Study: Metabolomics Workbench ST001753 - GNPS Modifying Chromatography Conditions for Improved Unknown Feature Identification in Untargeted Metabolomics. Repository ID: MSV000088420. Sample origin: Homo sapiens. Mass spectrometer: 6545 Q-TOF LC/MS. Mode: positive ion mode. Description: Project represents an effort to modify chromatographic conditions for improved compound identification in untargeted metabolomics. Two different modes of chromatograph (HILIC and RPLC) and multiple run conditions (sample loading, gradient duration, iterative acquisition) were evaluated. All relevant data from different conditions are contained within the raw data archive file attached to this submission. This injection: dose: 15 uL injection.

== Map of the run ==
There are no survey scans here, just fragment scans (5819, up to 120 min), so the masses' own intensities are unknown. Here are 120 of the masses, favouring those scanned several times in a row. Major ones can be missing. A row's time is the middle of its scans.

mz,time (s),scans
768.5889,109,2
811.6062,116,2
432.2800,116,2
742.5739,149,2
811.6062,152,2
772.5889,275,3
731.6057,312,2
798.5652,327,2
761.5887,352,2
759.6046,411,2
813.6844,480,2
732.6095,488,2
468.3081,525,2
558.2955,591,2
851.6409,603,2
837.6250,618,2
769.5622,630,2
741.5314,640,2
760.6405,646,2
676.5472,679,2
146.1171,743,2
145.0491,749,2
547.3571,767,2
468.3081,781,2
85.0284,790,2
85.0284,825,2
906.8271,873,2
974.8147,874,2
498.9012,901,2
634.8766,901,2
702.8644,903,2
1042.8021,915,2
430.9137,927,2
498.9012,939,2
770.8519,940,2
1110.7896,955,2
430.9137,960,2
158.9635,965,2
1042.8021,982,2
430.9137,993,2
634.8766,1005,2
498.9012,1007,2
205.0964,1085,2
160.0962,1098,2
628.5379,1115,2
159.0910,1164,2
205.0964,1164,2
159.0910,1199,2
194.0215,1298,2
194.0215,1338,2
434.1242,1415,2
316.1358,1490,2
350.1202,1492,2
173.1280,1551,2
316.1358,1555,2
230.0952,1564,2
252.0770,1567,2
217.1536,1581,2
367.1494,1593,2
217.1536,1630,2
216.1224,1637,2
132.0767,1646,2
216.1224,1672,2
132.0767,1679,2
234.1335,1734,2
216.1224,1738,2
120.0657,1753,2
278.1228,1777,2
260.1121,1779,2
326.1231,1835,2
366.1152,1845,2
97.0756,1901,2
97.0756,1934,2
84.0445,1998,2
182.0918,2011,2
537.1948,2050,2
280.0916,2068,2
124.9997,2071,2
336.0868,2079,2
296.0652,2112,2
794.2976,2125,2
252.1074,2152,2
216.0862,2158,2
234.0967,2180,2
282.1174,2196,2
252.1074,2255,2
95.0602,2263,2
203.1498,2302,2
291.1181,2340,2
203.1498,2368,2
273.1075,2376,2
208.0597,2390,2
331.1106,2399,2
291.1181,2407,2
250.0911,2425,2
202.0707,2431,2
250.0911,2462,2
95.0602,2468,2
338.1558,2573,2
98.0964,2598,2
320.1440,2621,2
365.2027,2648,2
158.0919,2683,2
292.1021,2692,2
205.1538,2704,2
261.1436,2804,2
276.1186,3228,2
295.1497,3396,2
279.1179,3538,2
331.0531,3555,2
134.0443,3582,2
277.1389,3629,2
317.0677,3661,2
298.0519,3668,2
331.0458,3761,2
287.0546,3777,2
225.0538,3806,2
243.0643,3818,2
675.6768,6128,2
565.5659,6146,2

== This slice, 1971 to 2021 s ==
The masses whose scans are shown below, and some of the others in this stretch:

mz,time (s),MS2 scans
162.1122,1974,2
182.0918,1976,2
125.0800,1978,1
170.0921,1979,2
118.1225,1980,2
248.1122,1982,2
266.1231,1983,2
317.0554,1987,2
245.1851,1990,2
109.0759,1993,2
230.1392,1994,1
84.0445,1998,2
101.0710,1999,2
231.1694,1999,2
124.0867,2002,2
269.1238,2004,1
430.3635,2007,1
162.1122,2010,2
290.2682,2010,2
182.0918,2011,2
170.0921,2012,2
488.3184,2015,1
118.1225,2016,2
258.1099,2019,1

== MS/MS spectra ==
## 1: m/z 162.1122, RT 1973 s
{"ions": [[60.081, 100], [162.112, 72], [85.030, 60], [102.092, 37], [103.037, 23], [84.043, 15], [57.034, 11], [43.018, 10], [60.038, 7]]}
Ion formula C7H16NO3+; adduct and structure open. Class: Organonitrogen compounds.
Peak formulas, by exact mass:
- 162.112 precursor
- 102.092 C5H12NO+ (loss of C2H4O2)
- 60.081 C3H10N+
- 57.034 C3H5O+
- 43.018 C2H3O+

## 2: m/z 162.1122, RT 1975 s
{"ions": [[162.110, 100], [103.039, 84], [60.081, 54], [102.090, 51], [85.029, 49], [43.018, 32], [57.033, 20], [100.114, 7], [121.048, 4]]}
[M]+ of Carnitine (C7H16NO3); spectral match. O=C(O)CC(O)C[N+](C)(C)C. (Organic nitrogen compounds / Organonitrogen compounds).
Peak formulas, by exact mass:
- 103.039 C4H7O3+ (piece *CC(O)CC(=O)O)
- 102.090 C5H12NO+ (loss of C2H4O2)
- 85.029 C4H5O2+ acylcarnitine marker
- 60.081 C3H10N+ protonated trimethylamine
- 57.033 C3H5O+
- 43.018 C2H3O+

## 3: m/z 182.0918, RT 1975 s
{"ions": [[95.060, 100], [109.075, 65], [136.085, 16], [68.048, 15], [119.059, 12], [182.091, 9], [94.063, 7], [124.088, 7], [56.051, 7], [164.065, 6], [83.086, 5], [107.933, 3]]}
C8H12N3O2+; most likely C8H11N3O2 as [M+H]+. No structure assigned. Class: Carboxylic acids and derivatives.
Chance of each structure for C8H11N3O2 [M+H]+:
- CC1NC(C(=O)O)Cc2[nH]cnc21: 36%
- CC1(C(=O)O)Cc2nc[nH]c2CN1: 10%
- CC1(C(=O)O)NCCc2[nH]cnc21: 4%
- Cn1cnc2c1CC(C(=O)O)NC2: 3%
- none of these: 47%
Peak formulas, by exact mass:
- 182.091 precursor
- 124.088 C6H10N3+ (loss of C2H2O2)
- 119.059 C7H7N2+ (loss of CH5NO2)
- 109.075 C6H9N2+ (loss of C2H3NO2)
- 95.060 C5H7N2+ (loss of C3H5NO2)
- 83.086 C6H11+ (loss of C2HN3O2)

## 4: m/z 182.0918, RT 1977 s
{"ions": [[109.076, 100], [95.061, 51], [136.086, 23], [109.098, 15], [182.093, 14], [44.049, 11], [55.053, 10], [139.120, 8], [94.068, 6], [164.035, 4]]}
C8H12N3O2+; most likely C8H11N3O2 as [M+H]+. No structure assigned.
Peak formulas, by exact mass:
- 182.093 precursor
- 136.086 C7H10N3+ (loss of CH2O2)
- 109.076 C6H9N2+ (loss of C2H3NO2)
- 95.061 C5H7N2+ (loss of C3H5NO2)
- 55.053 C4H7+
- 44.049 C2H6N+

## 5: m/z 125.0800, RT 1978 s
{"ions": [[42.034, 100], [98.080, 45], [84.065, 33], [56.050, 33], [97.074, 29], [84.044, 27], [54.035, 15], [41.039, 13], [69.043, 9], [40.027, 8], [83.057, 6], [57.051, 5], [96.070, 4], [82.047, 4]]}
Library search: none. Formula: undetermined. By mass alone: 56.050 C3H6N+, 42.034 C2H4N+.

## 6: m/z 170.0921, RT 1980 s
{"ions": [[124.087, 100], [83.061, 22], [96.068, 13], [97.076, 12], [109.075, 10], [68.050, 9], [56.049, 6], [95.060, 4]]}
[M+H]+ of C7H11N3O2, probably 1-Methyl-L-histidine, Cn1cnc(CC(N)C(=O)O)c1. Class: Carboxylic acids and derivatives.
Chance of each structure for C7H11N3O2 [M+H]+:
- 1-Methyl-L-histidine, Cn1cnc(CC(N)C(=O)O)c1: 88%
- none of these: 12%
Peak formulas, by exact mass:
- 124.087 C6H10N3+ (loss of CH2O2)
- 109.075 C6H9N2+ (loss of CH3NO2)
- 97.076 C5H9N2+ (piece *Cc1cn(C)cn1)
- 83.061 C4H7N2+ (piece *c1cn(C)cn1)
- 68.050 C4H6N+
- 56.049 C3H6N+

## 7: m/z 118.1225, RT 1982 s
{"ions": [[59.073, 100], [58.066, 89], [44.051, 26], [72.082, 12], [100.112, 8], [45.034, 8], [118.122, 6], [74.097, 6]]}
[M+H]+ of C6H15NO, probably N,N-Diethylethanolamine, CCN(CC)CCO. Class: Organonitrogen compounds.
Chance of each structure for C6H15NO [M+H]+:
- N,N-Diethylethanolamine, CCN(CC)CCO: 80%
- none of these: 20%
Peak formulas, by exact mass:
- 118.122 precursor
- 100.112 C6H14N+ (loss of H2O)
- 74.097 C4H12N+ (loss of C2H4O)
- 72.082 C4H10N+ (loss of C2H6O)
- 58.066 C3H8N+ (loss of C3H8O)
- 45.034 C2H5O+ (loss of C4H11N)

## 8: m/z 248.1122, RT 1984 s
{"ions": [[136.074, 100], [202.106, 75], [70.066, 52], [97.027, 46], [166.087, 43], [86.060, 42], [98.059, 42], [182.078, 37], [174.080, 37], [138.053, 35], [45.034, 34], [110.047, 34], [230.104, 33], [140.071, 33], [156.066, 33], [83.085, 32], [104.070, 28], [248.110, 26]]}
C10H18NO6+; most likely C10H17NO6 as [M+H]+. No structure assigned.
Peak formulas, by exact mass:
- 248.110 precursor
- 202.106 C9H16NO4+ (loss of CH2O2)
- 156.066 C7H10NO3+ (loss of C3H8O3)
- 140.071 C7H10NO2+
- 104.070 C4H10NO2+
- 98.059 C5H8NO+
- 97.027 C5H5O2+
- 86.060 C4H8NO+
- 83.085 C6H11+
- 70.066 C4H8N+
- 45.034 C2H5O+

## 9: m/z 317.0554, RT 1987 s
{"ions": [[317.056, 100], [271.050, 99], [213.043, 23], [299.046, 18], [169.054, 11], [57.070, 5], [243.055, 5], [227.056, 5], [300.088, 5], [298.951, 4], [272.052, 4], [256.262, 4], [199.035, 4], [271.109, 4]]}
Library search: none. Candidate ion formulas, none certain: C10H13N4O6S+, score 0.14. Precursor loses H2O to 299.046, CH2O2 to 271.050. By mass alone: 57.070 C4H9+.

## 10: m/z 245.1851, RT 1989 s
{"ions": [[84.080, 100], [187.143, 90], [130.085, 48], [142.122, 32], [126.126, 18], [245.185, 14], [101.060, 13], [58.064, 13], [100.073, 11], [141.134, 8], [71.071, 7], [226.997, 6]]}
C12H25N2O3+; most likely C12H24N2O3 as [M+H]+. No structure assigned. Class: Carboxylic acids and derivatives.
Chance of each structure for C12H24N2O3 [M+H]+:
- CC(=O)CC(C)(C)NCCCCC(N)C(=O)O (in silico): 13%
- none of these: 87%
Peak formulas, by exact mass:
- 245.185 precursor
- 187.143 C9H19N2O2+ (loss of C3H6O)
- 142.122 C8H16NO+
- 130.085 C6H12NO2+
- 101.060 C5H9O2+
- 84.080 C5H10N+
- 58.064 C3H8N+

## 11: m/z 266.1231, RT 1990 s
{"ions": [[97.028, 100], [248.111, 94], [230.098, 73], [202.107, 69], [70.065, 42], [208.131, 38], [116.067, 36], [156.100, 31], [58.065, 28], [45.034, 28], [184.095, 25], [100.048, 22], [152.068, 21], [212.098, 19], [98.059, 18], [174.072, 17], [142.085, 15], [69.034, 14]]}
C10H20NO7+; most likely C10H19NO7 as [M+H]+. No structure assigned.
Peak formulas, by exact mass:
- 202.107 C9H16NO4+ (loss of CH2O2 + H2O)
- 142.085 C7H12NO2+
- 98.059 C5H8NO+
- 97.028 C5H5O2+
- 70.065 C4H8N+
- 69.034 C4H5O+
- 58.065 C3H8N+
- 45.034 C2H5O+

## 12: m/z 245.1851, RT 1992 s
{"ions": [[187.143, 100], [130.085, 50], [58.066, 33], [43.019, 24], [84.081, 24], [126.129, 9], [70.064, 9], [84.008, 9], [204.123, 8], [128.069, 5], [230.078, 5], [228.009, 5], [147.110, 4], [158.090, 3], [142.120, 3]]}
C12H25N2O3+; most likely C12H24N2O3 as [M+H]+. No structure assigned. Class: Carboxylic acids and derivatives.
Chance of each structure for C12H24N2O3 [M+H]+:
- CC(=O)CC(C)(C)NCCCCC(N)C(=O)O (in silico): 13%
- none of these: 87%
Peak formulas, by exact mass:
- 187.143 C9H19N2O2+ (loss of C3H6O)
- 130.085 C6H12NO2+
- 128.069 C6H10NO2+
- 84.081 C5H10N+
- 84.008 C3H2NO2+
- 58.066 C3H8N+
- 43.019 C2H3O+

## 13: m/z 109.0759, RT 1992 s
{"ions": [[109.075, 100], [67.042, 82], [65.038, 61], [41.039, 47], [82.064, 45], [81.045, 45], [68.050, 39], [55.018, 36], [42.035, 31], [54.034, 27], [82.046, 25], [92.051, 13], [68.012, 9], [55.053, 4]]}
Ion formula C6H9N2+; adduct and structure open.
Peak formulas, by exact mass:
- 109.075 precursor
- 81.045 C4H5N2+ (loss of C2H4)
- 68.050 C4H6N+ (loss of C2H3N)
- 65.038 C5H5+ (loss of CH4N2)
- 55.053 C4H7+ (loss of C2H2N2)
- 54.034 C3H4N+ (loss of C3H5N)
- 41.039 C3H5+ (loss of C3H4N2)

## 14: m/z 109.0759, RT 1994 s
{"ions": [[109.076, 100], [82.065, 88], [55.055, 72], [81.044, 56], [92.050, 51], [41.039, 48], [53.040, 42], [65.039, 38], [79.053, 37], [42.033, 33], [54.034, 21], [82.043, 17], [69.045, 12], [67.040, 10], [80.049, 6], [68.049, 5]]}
C6H9N2+; most likely C6H8N2 as [M+H]+. No structure assigned.
Peak formulas, by exact mass:
- 109.076 precursor
- 92.050 C6H6N+ (loss of NH3)
- 82.065 C5H8N+ (loss of HCN)
- 81.044 C4H5N2+ (loss of C2H4)
- 80.049 C5H6N+ (loss of CH3N)
- 69.045 C3H5N2+ (loss of C3H4)
- 68.049 C4H6N+ (loss of C2H3N)
- 65.039 C5H5+ (loss of CH4N2)
- 55.055 C4H7+ (loss of C2H2N2)
- 54.034 C3H4N+ (loss of C3H5N)
- 53.040 C4H5+ (loss of C2H4N2)
- 42.033 C2H4N+ (loss of C4H5N)
- 41.039 C3H5+ (loss of C3H4N2)

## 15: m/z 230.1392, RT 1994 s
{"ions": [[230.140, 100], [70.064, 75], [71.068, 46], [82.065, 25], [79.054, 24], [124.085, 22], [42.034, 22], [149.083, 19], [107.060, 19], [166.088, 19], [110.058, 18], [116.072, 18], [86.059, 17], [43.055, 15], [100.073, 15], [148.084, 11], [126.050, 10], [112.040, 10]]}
Ion formula probably C12H16N5+. This scan alone may not settle the call.
Peak formulas, by exact mass:
- 230.140 precursor
- 149.083 C7H9N4+ (loss of C5H7N)
- 110.058 C4H6N4+•
- 107.060 C6H7N2+
- 82.065 C5H8N+
- 79.054 C6H7+
- 70.064 C4H8N+
- 43.055 C3H7+
- 42.034 C2H4N+

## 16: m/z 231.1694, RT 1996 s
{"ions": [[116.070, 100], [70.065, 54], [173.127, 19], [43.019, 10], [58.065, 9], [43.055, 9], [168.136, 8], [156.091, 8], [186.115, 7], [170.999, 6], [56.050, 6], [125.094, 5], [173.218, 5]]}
Ion formula C11H23N2O3+; adduct and structure open.
Peak formulas, by exact mass:
- 116.070 C5H10NO2+
- 70.065 C4H8N+
- 58.065 C3H8N+
- 56.050 C3H6N+
- 43.055 C3H7+
- 43.019 C2H3O+

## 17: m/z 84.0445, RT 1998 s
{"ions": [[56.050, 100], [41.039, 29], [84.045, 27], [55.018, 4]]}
C4H6NO+; most likely C4H5NO as [M+H]+. No structure assigned.
Chance of each structure for C4H5NO [M+H]+:
- 1H-pyrrol-2-ol, Oc1ccc[nH]1: 6%
- 3-methylideneazetidin-2-one, C=C1CNC1=O: 5%
- allyl isocyanate, C=CCN=C=O: 4%
- none of these: 85%
Peak formulas, by exact mass:
- 84.045 precursor
- 56.050 C3H6N+ (loss of CO)
- 41.039 C3H5+ (loss of HNCO)

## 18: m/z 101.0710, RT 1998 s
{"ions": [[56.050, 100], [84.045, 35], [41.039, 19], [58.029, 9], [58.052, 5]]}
Elutes with scan 17, and the two masses fit one molecule, C4H5NO, as [M+H]+ there and [M+NH4]+ here. So this ion is probably C4H9N2O+.
Peak formulas, by exact mass:
- 84.045 C4H6NO+ (loss of NH3)
- 58.029 C2H4NO+ (loss of C2H5N)
- 56.050 C3H6N+ (loss of CH3NO)
- 41.039 C3H5+ (loss of CH4N2O)

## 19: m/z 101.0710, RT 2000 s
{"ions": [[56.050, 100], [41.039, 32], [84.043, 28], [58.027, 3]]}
Appears at about the same time as scan 17, and together they fit one molecule, C4H5NO, as [M+H]+ there and [M+NH4]+ here. So this ion is probably C4H9N2O+.
Peak formulas, by exact mass:
- 84.043 C4H6NO+ (loss of NH3)
- 56.050 C3H6N+ (loss of CH3NO)
- 41.039 C3H5+ (loss of CH4N2O)

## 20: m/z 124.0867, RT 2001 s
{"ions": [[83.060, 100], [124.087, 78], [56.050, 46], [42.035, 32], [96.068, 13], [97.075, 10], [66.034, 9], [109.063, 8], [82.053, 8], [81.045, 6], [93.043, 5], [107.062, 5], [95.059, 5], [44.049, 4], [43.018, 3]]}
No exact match. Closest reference: 2,3,5-Trimethylpyrazine, Cc1cnc(C)c(C)n1 ([M+H]+ 123.0917), shifted by +0.9952 (+N -CH). (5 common, 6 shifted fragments) That gives C6H9N3 ([M+H]+). The scaffold is a hypothesis.
Peak formulas, by exact mass:
- 124.087 precursor
- 97.075 C5H9N2+ (loss of HCN)
- 95.059 C5H7N2+ (loss of CH3N)
- 83.060 C4H7N2+ (loss of C2H3N)
- 81.045 C4H5N2+ (loss of C2H5N)
- 66.034 C4H4N+ (loss of C2H6N2)
- 56.050 C3H6N+ (loss of C3H4N2)
- 42.035 C2H4N+ (loss of C4H6N2)

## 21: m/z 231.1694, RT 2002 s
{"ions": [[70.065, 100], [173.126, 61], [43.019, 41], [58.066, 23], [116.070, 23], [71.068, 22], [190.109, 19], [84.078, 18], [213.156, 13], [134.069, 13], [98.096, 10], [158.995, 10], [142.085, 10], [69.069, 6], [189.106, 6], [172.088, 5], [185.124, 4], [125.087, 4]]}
Ion formula probably C11H23N2O3+. This scan alone may not settle the call.
Peak formulas, by exact mass:
- 116.070 C5H10NO2+
- 98.096 C6H12N+
- 70.065 C4H8N+
- 58.066 C3H8N+
- 43.019 C2H3O+

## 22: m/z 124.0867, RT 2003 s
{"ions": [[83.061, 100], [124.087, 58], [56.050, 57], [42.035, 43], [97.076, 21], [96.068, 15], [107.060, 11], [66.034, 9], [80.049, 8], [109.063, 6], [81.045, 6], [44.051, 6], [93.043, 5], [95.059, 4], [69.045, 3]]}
Ion formula C6H10N3+; adduct and structure open.
Peak formulas, by exact mass:
- 124.087 precursor
- 107.060 C6H7N2+ (loss of NH3)
- 97.076 C5H9N2+ (loss of HCN)
- 83.061 C4H7N2+ (loss of C2H3N)
- 81.045 C4H5N2+ (loss of C2H5N)
- 80.049 C5H6N+ (loss of CH4N2)
- 66.034 C4H4N+ (loss of C2H6N2)
- 56.050 C3H6N+ (loss of C3H4N2)
- 42.035 C2H4N+ (loss of C4H6N2)

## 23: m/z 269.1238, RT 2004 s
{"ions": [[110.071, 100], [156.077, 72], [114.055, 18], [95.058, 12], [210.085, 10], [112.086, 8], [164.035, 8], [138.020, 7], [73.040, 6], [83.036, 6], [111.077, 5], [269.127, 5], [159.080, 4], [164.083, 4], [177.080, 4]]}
Level 2: N-Acetyl-L-carnosine | C11H16N4O4 | [M+H]+ | C(Cc1cnc[nH]1)(NC(=O)CCNC(C)=O)C(=O)O. Class: Organic acids and derivatives / Peptidomimetics.
Peak formulas, by exact mass:
- 156.077 C6H10N3O2+ (piece *NC(Cc1cnc[nH]1)C(=O)O)
- 114.055 C5H8NO2+ (piece *C(=O)CCNC(C)=O)
- 112.086 C5H10N3+
- 110.071 C5H8N3+ histidine immonium

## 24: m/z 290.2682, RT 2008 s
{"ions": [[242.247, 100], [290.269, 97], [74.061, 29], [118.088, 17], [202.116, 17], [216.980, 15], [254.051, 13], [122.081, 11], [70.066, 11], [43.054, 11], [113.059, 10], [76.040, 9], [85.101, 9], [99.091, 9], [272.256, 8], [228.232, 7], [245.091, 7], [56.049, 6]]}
C16H36NO3+; most likely C16H35NO3 as [M+H]+. No structure assigned. Class: Organonitrogen compounds.
Chance of each structure for C16H35NO3 [M+H]+:
- N,N-bis(2-hydroxyethyl)dodecan-1-amine oxide, CCCCCCCCCCCC[N+]([O-])(CCO)CCO: 37%
- none of these: 63%
Peak formulas, by exact mass:
- 290.269 precursor
- 272.256 C16H34NO2+ (loss of H2O)
- 242.247 C15H32NO+ (loss of CH4O2)
- 228.232 C14H30NO+ (loss of C2H6O2)
- 122.081 C4H12NO3+
- 113.059 C6H9O2+
- 85.101 C6H13+
- 76.040 C2H6NO2+
- 74.061 C3H8NO+
- 70.066 C4H8N+
- 56.049 C3H6N+
- 43.054 C3H7+

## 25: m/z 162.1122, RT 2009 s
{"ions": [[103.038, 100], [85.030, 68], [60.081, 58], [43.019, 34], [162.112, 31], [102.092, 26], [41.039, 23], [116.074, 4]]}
Ion formula C7H16NO3+; adduct and structure open. Class: Organonitrogen compounds.
Peak formulas, by exact mass:
- 162.112 precursor
- 103.038 C4H7O3+ (loss of C3H9N)
- 102.092 C5H12NO+ (loss of C2H4O2)
- 60.081 C3H10N+
- 43.019 C2H3O+
- 41.039 C3H5+

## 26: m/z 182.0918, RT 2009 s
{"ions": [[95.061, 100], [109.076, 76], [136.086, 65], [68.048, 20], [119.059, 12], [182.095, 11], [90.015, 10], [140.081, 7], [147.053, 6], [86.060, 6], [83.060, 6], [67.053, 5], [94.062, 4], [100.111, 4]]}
C8H12N3O2+; most likely C8H11N3O2 as [M+H]+. No structure assigned. Class: Carboxylic acids and derivatives.
Chance of each structure for C8H11N3O2 [M+H]+:
- CC1NC(C(=O)O)Cc2[nH]cnc21: 36%
- CC1(C(=O)O)Cc2nc[nH]c2CN1: 10%
- CC1(C(=O)O)NCCc2[nH]cnc21: 4%
- Cn1cnc2c1CC(C(=O)O)NC2: 3%
- none of these: 47%
Peak formulas, by exact mass:
- 140.081 C6H10N3O+ (loss of C2H2O)
- 136.086 C7H10N3+ (loss of CH2O2)
- 109.076 C6H9N2+ (loss of C2H3NO2)
- 95.061 C5H7N2+ (loss of C3H5NO2)
- 86.060 C4H8NO+ (loss of C4H4N2O)
- 83.060 C4H7N2+ (loss of C4H5NO2)

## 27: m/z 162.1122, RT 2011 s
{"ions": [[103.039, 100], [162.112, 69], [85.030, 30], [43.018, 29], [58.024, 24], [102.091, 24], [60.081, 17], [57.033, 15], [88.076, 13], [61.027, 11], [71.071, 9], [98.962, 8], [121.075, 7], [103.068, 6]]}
Formula C7H15NO3, ion [M+H]+. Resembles Carnitine (C[N+](C)(C)CC(O)CC(=O)[O-]) but not peak for peak; possibly an isomer.
Peak formulas, by exact mass:
- 162.112 precursor
- 103.039 C4H7O3+ (loss of C3H9N)
- 102.091 C5H12NO+ (loss of C2H4O2)
- 60.081 C3H10N+
- 57.033 C3H5O+
- 43.018 C2H3O+

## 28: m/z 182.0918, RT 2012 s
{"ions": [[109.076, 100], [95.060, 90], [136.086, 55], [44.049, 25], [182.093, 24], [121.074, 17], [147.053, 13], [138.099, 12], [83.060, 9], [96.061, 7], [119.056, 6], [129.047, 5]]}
C8H12N3O2+; most likely C8H11N3O2 as [M+H]+. No structure assigned.
Chance of each structure for C8H11N3O2 [M+H]+:
- CC1NC(C(=O)O)Cc2[nH]cnc21: 36%
- CC1(C(=O)O)Cc2nc[nH]c2CN1: 10%
- CC1(C(=O)O)NCCc2[nH]cnc21: 4%
- Cn1cnc2c1CC(C(=O)O)NC2: 3%
- none of these: 47%
Peak formulas, by exact mass:
- 182.093 precursor
- 136.086 C7H10N3+ (loss of CH2O2)
- 109.076 C6H9N2+ (loss of C2H3NO2)
- 95.060 C5H7N2+ (loss of C3H5NO2)
- 83.060 C4H7N2+ (loss of C4H5NO2)
- 44.049 C2H6N+

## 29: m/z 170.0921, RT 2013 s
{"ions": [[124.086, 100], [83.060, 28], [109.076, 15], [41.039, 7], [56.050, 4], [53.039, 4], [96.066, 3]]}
[M+H]+ of 1-Methyl-L-histidine (C7H11N3O2); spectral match. Cn1cnc(CC(N)C(=O)O)c1 Alternative with the same formula: alpha-Methylhistidine (CC(N)(Cc1c[nH]cn1)C(=O)O). (Carboxylic acids and derivatives).
Peak formulas, by exact mass:
- 124.086 C6H10N3+ (loss of CH2O2)
- 109.076 C6H9N2+ (loss of CH3NO2)
- 83.060 C4H7N2+ (loss of C3H5NO2)
- 56.050 C3H6N+

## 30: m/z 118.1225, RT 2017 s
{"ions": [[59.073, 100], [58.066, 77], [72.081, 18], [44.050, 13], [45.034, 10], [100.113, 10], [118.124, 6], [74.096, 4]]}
[M+H]+ of C6H15NO, probably N,N-Diethylethanolamine, CCN(CC)CCO. Class: Organonitrogen compounds.
Chance of each structure for C6H15NO [M+H]+:
- N,N-Diethylethanolamine, CCN(CC)CCO: 80%
- none of these: 20%
Peak formulas, by exact mass:
- 118.124 precursor
- 100.113 C6H14N+ (loss of H2O)
- 74.096 C4H12N+ (loss of C2H4O)
- 72.081 C4H10N+ (loss of C2H6O)
- 58.066 C3H8N+ (loss of C3H8O)
- 45.034 C2H5O+ (loss of C4H11N)
- 44.050 C2H6N+ (loss of C4H10O)

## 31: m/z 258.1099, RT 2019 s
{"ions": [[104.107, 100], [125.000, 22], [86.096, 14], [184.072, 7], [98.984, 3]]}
Glycero-3-phosphocholine, C8H20NO6P, [M+H]+, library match (level 2). SMILES C[N+](C)(C)CCOP(=O)([O-])OCC(O)CO.
Peak formulas, by exact mass:
- 125.000 C2H6O4P+
- 104.107 C5H14NO+
- 98.984 H4O4P+
- 86.096 C5H12N+

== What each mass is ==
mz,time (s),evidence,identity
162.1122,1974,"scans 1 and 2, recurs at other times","putatively Carnitine, C7H16NO3 [M]+ (perhaps background, or a peak's tail)"
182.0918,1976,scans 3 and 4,probably C8H11N3O2 [M+H]+
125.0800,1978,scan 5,unknown
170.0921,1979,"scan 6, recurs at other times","likely 1-Methyl-L-histidine, C7H11N3O2 [M+H]+ (perhaps background, or a peak's tail)"
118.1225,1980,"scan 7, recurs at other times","likely N,N-Diethylethanolamine, C6H15NO [M+H]+, usually a lab contaminant (perhaps background, or a peak's tail)"
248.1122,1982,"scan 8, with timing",probably [M+H-H2O]+ of the molecule that gives 266.1231 (C10H19NO7)
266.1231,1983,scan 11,probably C10H19NO7 [M+H]+
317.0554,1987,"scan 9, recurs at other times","unknown (perhaps background, or a peak's tail)"
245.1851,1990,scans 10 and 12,probably C12H24N2O3 [M+H]+
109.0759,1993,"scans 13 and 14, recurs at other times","probably C6H8N2 [M+H]+ (perhaps background, or a peak's tail)"
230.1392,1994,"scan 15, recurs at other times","tentatively C12H16N5+ (perhaps background, or a peak's tail)"
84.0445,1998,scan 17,probably C4H5NO [M+H]+
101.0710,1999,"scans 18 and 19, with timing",probably [M+NH4]+ of the molecule that gives 84.0445 (C4H5NO)
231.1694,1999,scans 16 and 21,C11H23N2O3+
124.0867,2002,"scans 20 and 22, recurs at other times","probably C6H9N3 [M+H]+ (perhaps background, or a peak's tail)"
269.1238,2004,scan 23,"putatively N-Acetyl-L-carnosine, C11H16N4O4 [M+H]+"
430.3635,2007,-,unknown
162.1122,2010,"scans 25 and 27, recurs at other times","tentatively Carnitine or an isomer, C7H15NO3 [M+H]+ (perhaps background, or a peak's tail)"
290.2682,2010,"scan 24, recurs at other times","probably C16H35NO3 [M+H]+ (perhaps background, or a peak's tail)"
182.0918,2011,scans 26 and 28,probably C8H11N3O2 [M+H]+
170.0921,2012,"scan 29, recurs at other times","putatively 1-Methyl-L-histidine or an isomer, C7H11N3O2 [M+H]+ (perhaps background, or a peak's tail)"
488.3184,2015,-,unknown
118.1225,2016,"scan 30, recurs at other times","likely N,N-Diethylethanolamine, C6H15NO [M+H]+, usually a lab contaminant (perhaps background, or a peak's tail)"
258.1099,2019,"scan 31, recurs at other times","putatively Glycero-3-phosphocholine, C8H20NO6P [M+H]+ (perhaps background, or a peak's tail)"

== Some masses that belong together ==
- At 1983 s, 2 masses probably come from one molecule, C10H19NO7: 266.1231 [M+H]+ and 248.1122 [M+H-H2O]+.
- At 1998 s, 2 masses probably come from one molecule, C4H5NO: 84.0445 [M+H]+ and 101.0710 [M+NH4]+.